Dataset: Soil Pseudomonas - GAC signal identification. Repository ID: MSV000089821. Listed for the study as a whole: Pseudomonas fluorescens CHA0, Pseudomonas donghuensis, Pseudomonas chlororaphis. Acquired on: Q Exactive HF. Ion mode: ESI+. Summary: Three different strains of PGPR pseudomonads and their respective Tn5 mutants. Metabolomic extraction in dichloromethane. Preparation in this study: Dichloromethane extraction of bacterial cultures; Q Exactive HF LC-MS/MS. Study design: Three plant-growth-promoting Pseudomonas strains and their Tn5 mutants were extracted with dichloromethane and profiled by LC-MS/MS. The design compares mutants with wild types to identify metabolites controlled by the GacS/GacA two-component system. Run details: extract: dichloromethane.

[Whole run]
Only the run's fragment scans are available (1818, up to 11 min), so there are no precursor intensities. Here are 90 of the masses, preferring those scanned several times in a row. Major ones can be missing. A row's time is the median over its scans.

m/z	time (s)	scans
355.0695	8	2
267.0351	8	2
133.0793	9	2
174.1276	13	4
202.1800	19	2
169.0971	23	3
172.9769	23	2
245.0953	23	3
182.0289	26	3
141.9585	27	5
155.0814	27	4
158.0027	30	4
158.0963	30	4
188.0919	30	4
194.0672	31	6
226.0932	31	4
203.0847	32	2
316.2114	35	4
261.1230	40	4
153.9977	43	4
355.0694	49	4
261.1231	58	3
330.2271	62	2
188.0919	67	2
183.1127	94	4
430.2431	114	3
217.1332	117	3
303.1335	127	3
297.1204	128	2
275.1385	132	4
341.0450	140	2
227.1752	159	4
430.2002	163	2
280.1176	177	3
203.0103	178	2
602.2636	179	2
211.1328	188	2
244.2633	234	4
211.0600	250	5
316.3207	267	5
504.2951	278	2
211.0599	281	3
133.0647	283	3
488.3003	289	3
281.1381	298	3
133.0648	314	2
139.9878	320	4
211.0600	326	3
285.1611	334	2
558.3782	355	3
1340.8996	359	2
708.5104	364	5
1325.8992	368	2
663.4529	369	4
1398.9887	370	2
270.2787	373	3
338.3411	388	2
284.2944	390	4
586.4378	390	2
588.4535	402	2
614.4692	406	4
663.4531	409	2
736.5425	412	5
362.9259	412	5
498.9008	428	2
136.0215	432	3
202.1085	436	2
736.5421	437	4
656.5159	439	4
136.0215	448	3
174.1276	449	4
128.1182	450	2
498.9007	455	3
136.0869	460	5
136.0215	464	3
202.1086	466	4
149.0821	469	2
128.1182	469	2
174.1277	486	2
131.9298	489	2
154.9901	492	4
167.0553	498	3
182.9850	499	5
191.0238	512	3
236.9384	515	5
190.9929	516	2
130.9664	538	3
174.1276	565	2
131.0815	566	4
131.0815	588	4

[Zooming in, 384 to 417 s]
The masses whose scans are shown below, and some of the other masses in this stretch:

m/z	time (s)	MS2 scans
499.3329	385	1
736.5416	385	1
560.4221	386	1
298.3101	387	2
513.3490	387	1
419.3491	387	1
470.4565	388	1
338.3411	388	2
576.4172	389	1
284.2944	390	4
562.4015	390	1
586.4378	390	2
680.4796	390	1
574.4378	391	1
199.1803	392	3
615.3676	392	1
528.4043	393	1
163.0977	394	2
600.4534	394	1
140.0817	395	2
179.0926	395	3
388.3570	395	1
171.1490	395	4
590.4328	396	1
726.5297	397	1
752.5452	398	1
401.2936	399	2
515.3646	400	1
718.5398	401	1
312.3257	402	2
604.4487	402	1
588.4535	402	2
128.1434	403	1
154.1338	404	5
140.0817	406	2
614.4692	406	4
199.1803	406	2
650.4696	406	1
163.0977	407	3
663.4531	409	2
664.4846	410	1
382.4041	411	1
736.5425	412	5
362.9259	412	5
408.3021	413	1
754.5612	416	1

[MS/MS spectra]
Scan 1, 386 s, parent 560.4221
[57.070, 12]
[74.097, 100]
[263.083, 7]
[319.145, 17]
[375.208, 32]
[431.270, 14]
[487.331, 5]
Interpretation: Candidate ion formulas, none certain: C34H59NO3P+, score 0.19. Fragments with one fitting formula: 74.097 C4H12N+.

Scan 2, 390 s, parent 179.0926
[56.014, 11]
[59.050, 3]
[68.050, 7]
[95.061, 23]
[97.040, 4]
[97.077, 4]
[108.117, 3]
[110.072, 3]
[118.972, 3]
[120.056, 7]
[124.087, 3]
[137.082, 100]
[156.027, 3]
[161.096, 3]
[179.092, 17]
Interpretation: C8H11N4O+; most likely C8H10N4O as [M+H]+. No structure assigned.
Fragment ions: m/z 179.092 C8H11N4O+ (precursor) | m/z 137.082 C6H9N4+ (loss of C2H2O) | m/z 120.056 C6H6N3+ (loss of C2H5NO) | m/z 97.077 C5H9N2+ (loss of C3H2N2O) | m/z 95.061 C5H7N2+ (loss of C3H4N2O) | m/z 68.050 C4H6N+ | m/z 56.014 C2H2NO+

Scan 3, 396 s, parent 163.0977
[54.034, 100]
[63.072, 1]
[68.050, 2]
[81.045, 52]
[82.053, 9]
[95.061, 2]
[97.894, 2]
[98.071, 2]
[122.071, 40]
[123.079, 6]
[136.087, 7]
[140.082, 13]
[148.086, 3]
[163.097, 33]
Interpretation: The ion is C8H11N4+.
Fragment ions: m/z 163.097 C8H11N4+ (precursor) | m/z 136.087 C7H10N3+ (loss of HCN) | m/z 122.071 C6H8N3+ (loss of C2H3N) | m/z 81.045 C4H5N2+ (loss of C4H6N2) | m/z 54.034 C3H4N+

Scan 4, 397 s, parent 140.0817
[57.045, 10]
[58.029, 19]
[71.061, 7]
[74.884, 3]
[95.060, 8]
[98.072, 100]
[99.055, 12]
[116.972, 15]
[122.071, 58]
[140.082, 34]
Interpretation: C6H10N3O+; most likely C6H9N3O as [M+H]+. No structure assigned. Likely class: Organonitrogen compounds.
Structure candidates for C6H9N3O [M+H]+, most likely first: N-(1-methylpyrazol-4-yl)acetamide, CC(=O)Nc1cnn(C)c1, p=7% | N-(2-methyl-1H-imidazol-5-yl)acetamide, CC(=O)Nc1cnc(C)[nH]1, p=6% | other, p=87%
Fragment ions: m/z 140.082 C6H10N3O+ (precursor) | m/z 122.071 C6H8N3+ (loss of H2O) | m/z 99.055 C4H7N2O+ (loss of C2H3N) | m/z 98.072 C4H8N3+ (loss of C2H2O) | m/z 95.060 C5H7N2+ (loss of CH3NO) | m/z 71.061 C3H7N2+ (loss of C3H3NO) | m/z 58.029 C2H4NO+ (loss of C4H6N2) | m/z 57.045 C2H5N2+ (loss of C4H5NO)

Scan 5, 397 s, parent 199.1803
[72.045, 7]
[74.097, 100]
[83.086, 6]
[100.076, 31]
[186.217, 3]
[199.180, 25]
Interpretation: C11H23N2O+; most likely C11H22N2O as [M+H]+. No structure assigned.
Structure candidates for C11H22N2O [M+H]+, most likely first: 3-cyclohexyl-1,1-diethylurea, CCN(CC)C(=O)NC1CCCCC1, p=20% | other, p=80%
Fragment ions: m/z 199.180 C11H23N2O+ (precursor) | m/z 100.076 C5H10NO+ (loss of C6H13N) | m/z 83.086 C6H11+ | m/z 74.097 C4H12N+ | m/z 72.045 C3H6NO+

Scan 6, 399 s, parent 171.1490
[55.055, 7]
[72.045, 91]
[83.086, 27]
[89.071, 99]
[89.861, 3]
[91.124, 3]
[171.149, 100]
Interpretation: C9H19N2O+; most likely C9H18N2O as [M+H]+. No structure assigned.
Structure candidates for C9H18N2O [M+H]+, most likely first: 3-Cyclohexyl-1,1-dimethylurea, CN(C)C(=O)NC1CCCCC1, p=28% | other, p=72%
Fragment ions: m/z 171.149 C9H19N2O+ (precursor) | m/z 89.071 C3H9N2O+ (loss of C6H10) | m/z 83.086 C6H11+ (loss of C3H8N2O) | m/z 72.045 C3H6NO+ (loss of C6H13N) | m/z 55.055 C4H7+

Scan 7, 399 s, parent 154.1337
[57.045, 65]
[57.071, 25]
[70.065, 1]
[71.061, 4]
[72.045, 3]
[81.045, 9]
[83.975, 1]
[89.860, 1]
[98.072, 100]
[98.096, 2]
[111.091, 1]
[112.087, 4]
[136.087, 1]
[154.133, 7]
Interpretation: C8H16N3+; most likely C8H15N3 as [M+H]+. No structure assigned.
Fragment ions: m/z 154.133 C8H16N3+ (precursor) | m/z 112.087 C5H10N3+ (loss of C3H6) | m/z 98.072 C4H8N3+ (loss of C4H8) | m/z 81.045 C4H5N2+ (loss of C4H11N) | m/z 71.061 C3H7N2+ (loss of C5H9N) | m/z 57.071 C4H9+ (loss of C4H7N3) | m/z 57.045 C2H5N2+ (loss of C6H11N)

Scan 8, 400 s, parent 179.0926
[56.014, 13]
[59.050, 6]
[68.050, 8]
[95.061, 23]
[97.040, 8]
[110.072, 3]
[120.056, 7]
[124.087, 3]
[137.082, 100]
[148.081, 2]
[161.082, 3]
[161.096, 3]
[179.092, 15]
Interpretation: The ion is C8H11N4O+.
Fragment ions: m/z 179.092 C8H11N4O+ (precursor) | m/z 137.082 C6H9N4+ (loss of C2H2O) | m/z 120.056 C6H6N3+ (loss of C2H5NO) | m/z 97.040 C4H5N2O+ (loss of C4H6N2) | m/z 95.061 C5H7N2+ (loss of C3H4N2O) | m/z 68.050 C4H6N+ | m/z 59.050 C3H7O+ | m/z 56.014 C2H2NO+

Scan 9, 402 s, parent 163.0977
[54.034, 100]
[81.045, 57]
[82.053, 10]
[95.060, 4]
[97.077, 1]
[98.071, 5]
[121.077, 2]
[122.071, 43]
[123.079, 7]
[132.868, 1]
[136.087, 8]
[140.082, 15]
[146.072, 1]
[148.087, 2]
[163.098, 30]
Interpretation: The ion is C8H11N4+.
Fragment ions: m/z 163.098 C8H11N4+ (precursor) | m/z 136.087 C7H10N3+ (loss of HCN) | m/z 122.071 C6H8N3+ (loss of C2H3N) | m/z 98.071 C4H8N3+ (loss of C4H3N) | m/z 81.045 C4H5N2+ (loss of C4H6N2) | m/z 54.034 C3H4N+

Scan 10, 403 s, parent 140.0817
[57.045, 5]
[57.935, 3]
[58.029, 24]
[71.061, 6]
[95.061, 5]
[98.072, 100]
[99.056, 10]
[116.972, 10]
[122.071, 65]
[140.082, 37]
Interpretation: The ion is C6H10N3O+. Likely class: Organonitrogen compounds.
Fragment ions: m/z 140.082 C6H10N3O+ (precursor) | m/z 122.071 C6H8N3+ (loss of H2O) | m/z 99.056 C4H7N2O+ (loss of C2H3N) | m/z 98.072 C4H8N3+ (loss of C2H2O) | m/z 95.061 C5H7N2+ (loss of CH3NO) | m/z 71.061 C3H7N2+ (loss of C3H3NO) | m/z 58.029 C2H4NO+ (loss of C4H6N2) | m/z 57.045 C2H5N2+ (loss of C4H5NO)

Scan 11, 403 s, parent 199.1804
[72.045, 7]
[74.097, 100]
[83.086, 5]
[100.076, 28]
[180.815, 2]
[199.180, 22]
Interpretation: C11H23N2O+; most likely C11H22N2O as [M+H]+. No structure assigned.
Structure candidates for C11H22N2O [M+H]+, most likely first: 3-cyclohexyl-1,1-diethylurea, CCN(CC)C(=O)NC1CCCCC1, p=20% | other, p=80%
Fragment ions: m/z 199.180 C11H23N2O+ (precursor) | m/z 100.076 C5H10NO+ (loss of C6H13N) | m/z 83.086 C6H11+ | m/z 74.097 C4H12N+ | m/z 72.045 C3H6NO+

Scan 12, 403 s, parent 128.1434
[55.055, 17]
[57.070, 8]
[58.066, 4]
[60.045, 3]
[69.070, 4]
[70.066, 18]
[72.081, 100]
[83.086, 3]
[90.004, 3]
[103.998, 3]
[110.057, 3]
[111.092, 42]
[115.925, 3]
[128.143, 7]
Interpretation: C8H18N+; most likely C8H17N as [M+H]+. No structure assigned.
Fragment ions: m/z 128.143 C8H18N+ (precursor) | m/z 72.081 C4H10N+ (loss of C4H8) | m/z 70.066 C4H8N+ (loss of C4H10) | m/z 58.066 C3H8N+ (loss of C5H10) | m/z 57.070 C4H9+ (loss of C4H9N) | m/z 55.055 C4H7+ (loss of C4H11N)

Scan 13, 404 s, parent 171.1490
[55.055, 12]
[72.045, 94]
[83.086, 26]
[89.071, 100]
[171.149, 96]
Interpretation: C9H19N2O+; most likely C9H18N2O as [M+H]+. No structure assigned.
Structure candidates for C9H18N2O [M+H]+, most likely first: 3-Cyclohexyl-1,1-dimethylurea, CN(C)C(=O)NC1CCCCC1, p=28% | other, p=72%
Fragment ions: m/z 171.149 C9H19N2O+ (precursor) | m/z 89.071 C3H9N2O+ (loss of C6H10) | m/z 83.086 C6H11+ (loss of C3H8N2O) | m/z 72.045 C3H6NO+ (loss of C6H13N) | m/z 55.055 C4H7+

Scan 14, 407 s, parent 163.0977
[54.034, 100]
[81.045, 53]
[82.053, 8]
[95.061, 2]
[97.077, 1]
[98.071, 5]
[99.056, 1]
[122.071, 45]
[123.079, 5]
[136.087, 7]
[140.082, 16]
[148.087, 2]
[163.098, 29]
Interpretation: The ion is C8H11N4+.
Fragment ions: m/z 163.098 C8H11N4+ (precursor) | m/z 136.087 C7H10N3+ (loss of HCN) | m/z 122.071 C6H8N3+ (loss of C2H3N) | m/z 98.071 C4H8N3+ (loss of C4H3N) | m/z 81.045 C4H5N2+ (loss of C4H6N2) | m/z 54.034 C3H4N+

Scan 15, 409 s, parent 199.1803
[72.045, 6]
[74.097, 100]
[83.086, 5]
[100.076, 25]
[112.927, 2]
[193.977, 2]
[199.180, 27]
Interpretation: C11H23N2O+; most likely C11H22N2O as [M+H]+. No structure assigned.
Structure candidates for C11H22N2O [M+H]+, most likely first: 3-cyclohexyl-1,1-diethylurea, CCN(CC)C(=O)NC1CCCCC1, p=20% | other, p=80%
Fragment ions: m/z 199.180 C11H23N2O+ (precursor) | m/z 100.076 C5H10NO+ (loss of C6H13N) | m/z 83.086 C6H11+ | m/z 74.097 C4H12N+ | m/z 72.045 C3H6NO+

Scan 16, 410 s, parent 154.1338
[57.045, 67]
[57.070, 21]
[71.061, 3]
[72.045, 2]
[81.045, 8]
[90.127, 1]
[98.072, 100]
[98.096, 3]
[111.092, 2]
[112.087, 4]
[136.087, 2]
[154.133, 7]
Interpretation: C8H16N3+; most likely C8H15N3 as [M+H]+. No structure assigned.
Fragment ions: m/z 154.133 C8H16N3+ (precursor) | m/z 112.087 C5H10N3+ (loss of C3H6) | m/z 98.072 C4H8N3+ (loss of C4H8) | m/z 81.045 C4H5N2+ (loss of C4H11N) | m/z 57.070 C4H9+ (loss of C4H7N3) | m/z 57.045 C2H5N2+ (loss of C6H11N)

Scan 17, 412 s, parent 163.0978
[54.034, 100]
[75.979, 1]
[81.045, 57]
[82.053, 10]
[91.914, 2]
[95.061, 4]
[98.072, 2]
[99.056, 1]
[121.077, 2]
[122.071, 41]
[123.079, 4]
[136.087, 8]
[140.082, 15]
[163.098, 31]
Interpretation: The ion is C8H11N4+.
Fragment ions: m/z 163.098 C8H11N4+ (precursor) | m/z 136.087 C7H10N3+ (loss of HCN) | m/z 122.071 C6H8N3+ (loss of C2H3N) | m/z 81.045 C4H5N2+ (loss of C4H6N2) | m/z 54.034 C3H4N+

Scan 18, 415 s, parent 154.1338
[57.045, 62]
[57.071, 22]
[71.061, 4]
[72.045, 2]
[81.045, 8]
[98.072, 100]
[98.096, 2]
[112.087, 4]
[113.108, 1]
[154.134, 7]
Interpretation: C8H16N3+; most likely C8H15N3 as [M+H]+. No structure assigned.
Fragment ions: m/z 154.134 C8H16N3+ (precursor) | m/z 98.072 C4H8N3+ (loss of C4H8) | m/z 81.045 C4H5N2+ (loss of C4H11N) | m/z 57.071 C4H9+ (loss of C4H7N3) | m/z 57.045 C2H5N2+ (loss of C6H11N)

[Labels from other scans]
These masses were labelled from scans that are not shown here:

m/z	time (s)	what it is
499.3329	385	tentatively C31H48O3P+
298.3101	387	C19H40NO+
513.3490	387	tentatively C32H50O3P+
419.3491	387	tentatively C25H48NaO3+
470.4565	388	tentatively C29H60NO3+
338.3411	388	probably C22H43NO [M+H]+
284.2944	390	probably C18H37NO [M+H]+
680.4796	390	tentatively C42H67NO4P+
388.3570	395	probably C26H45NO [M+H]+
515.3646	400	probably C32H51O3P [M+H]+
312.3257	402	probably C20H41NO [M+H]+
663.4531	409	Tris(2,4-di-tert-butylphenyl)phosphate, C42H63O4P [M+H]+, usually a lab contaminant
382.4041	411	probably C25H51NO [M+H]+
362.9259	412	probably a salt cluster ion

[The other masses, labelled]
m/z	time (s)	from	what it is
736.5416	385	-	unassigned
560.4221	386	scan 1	unassigned
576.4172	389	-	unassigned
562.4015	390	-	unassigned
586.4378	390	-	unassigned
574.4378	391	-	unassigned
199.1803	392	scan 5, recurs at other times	probably C11H22N2O [M+H]+ (perhaps background, or a peak's tail)
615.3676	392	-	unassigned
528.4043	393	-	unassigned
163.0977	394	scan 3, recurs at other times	C8H11N4+ (perhaps background, or a peak's tail)
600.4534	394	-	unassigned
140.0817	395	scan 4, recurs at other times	probably C6H9N3O [M+H]+ (perhaps background, or a peak's tail)
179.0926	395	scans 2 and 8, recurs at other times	probably C8H10N4O [M+H]+ (perhaps background, or a peak's tail)
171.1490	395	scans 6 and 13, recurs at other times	probably C9H18N2O [M+H]+ (perhaps background, or a peak's tail)
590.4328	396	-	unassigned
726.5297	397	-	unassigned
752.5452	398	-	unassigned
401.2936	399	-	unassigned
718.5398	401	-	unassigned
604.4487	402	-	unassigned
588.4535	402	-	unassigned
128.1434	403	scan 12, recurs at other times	probably C8H17N [M+H]+ (perhaps background, or a peak's tail)
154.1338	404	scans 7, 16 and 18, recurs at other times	probably C8H15N3 [M+H]+ (perhaps background, or a peak's tail)
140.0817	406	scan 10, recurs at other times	C6H10N3O+ (perhaps background, or a peak's tail)
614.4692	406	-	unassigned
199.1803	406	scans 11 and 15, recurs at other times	probably C11H22N2O [M+H]+ (perhaps background, or a peak's tail)
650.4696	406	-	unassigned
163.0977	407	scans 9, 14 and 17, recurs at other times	C8H11N4+ (perhaps background, or a peak's tail)
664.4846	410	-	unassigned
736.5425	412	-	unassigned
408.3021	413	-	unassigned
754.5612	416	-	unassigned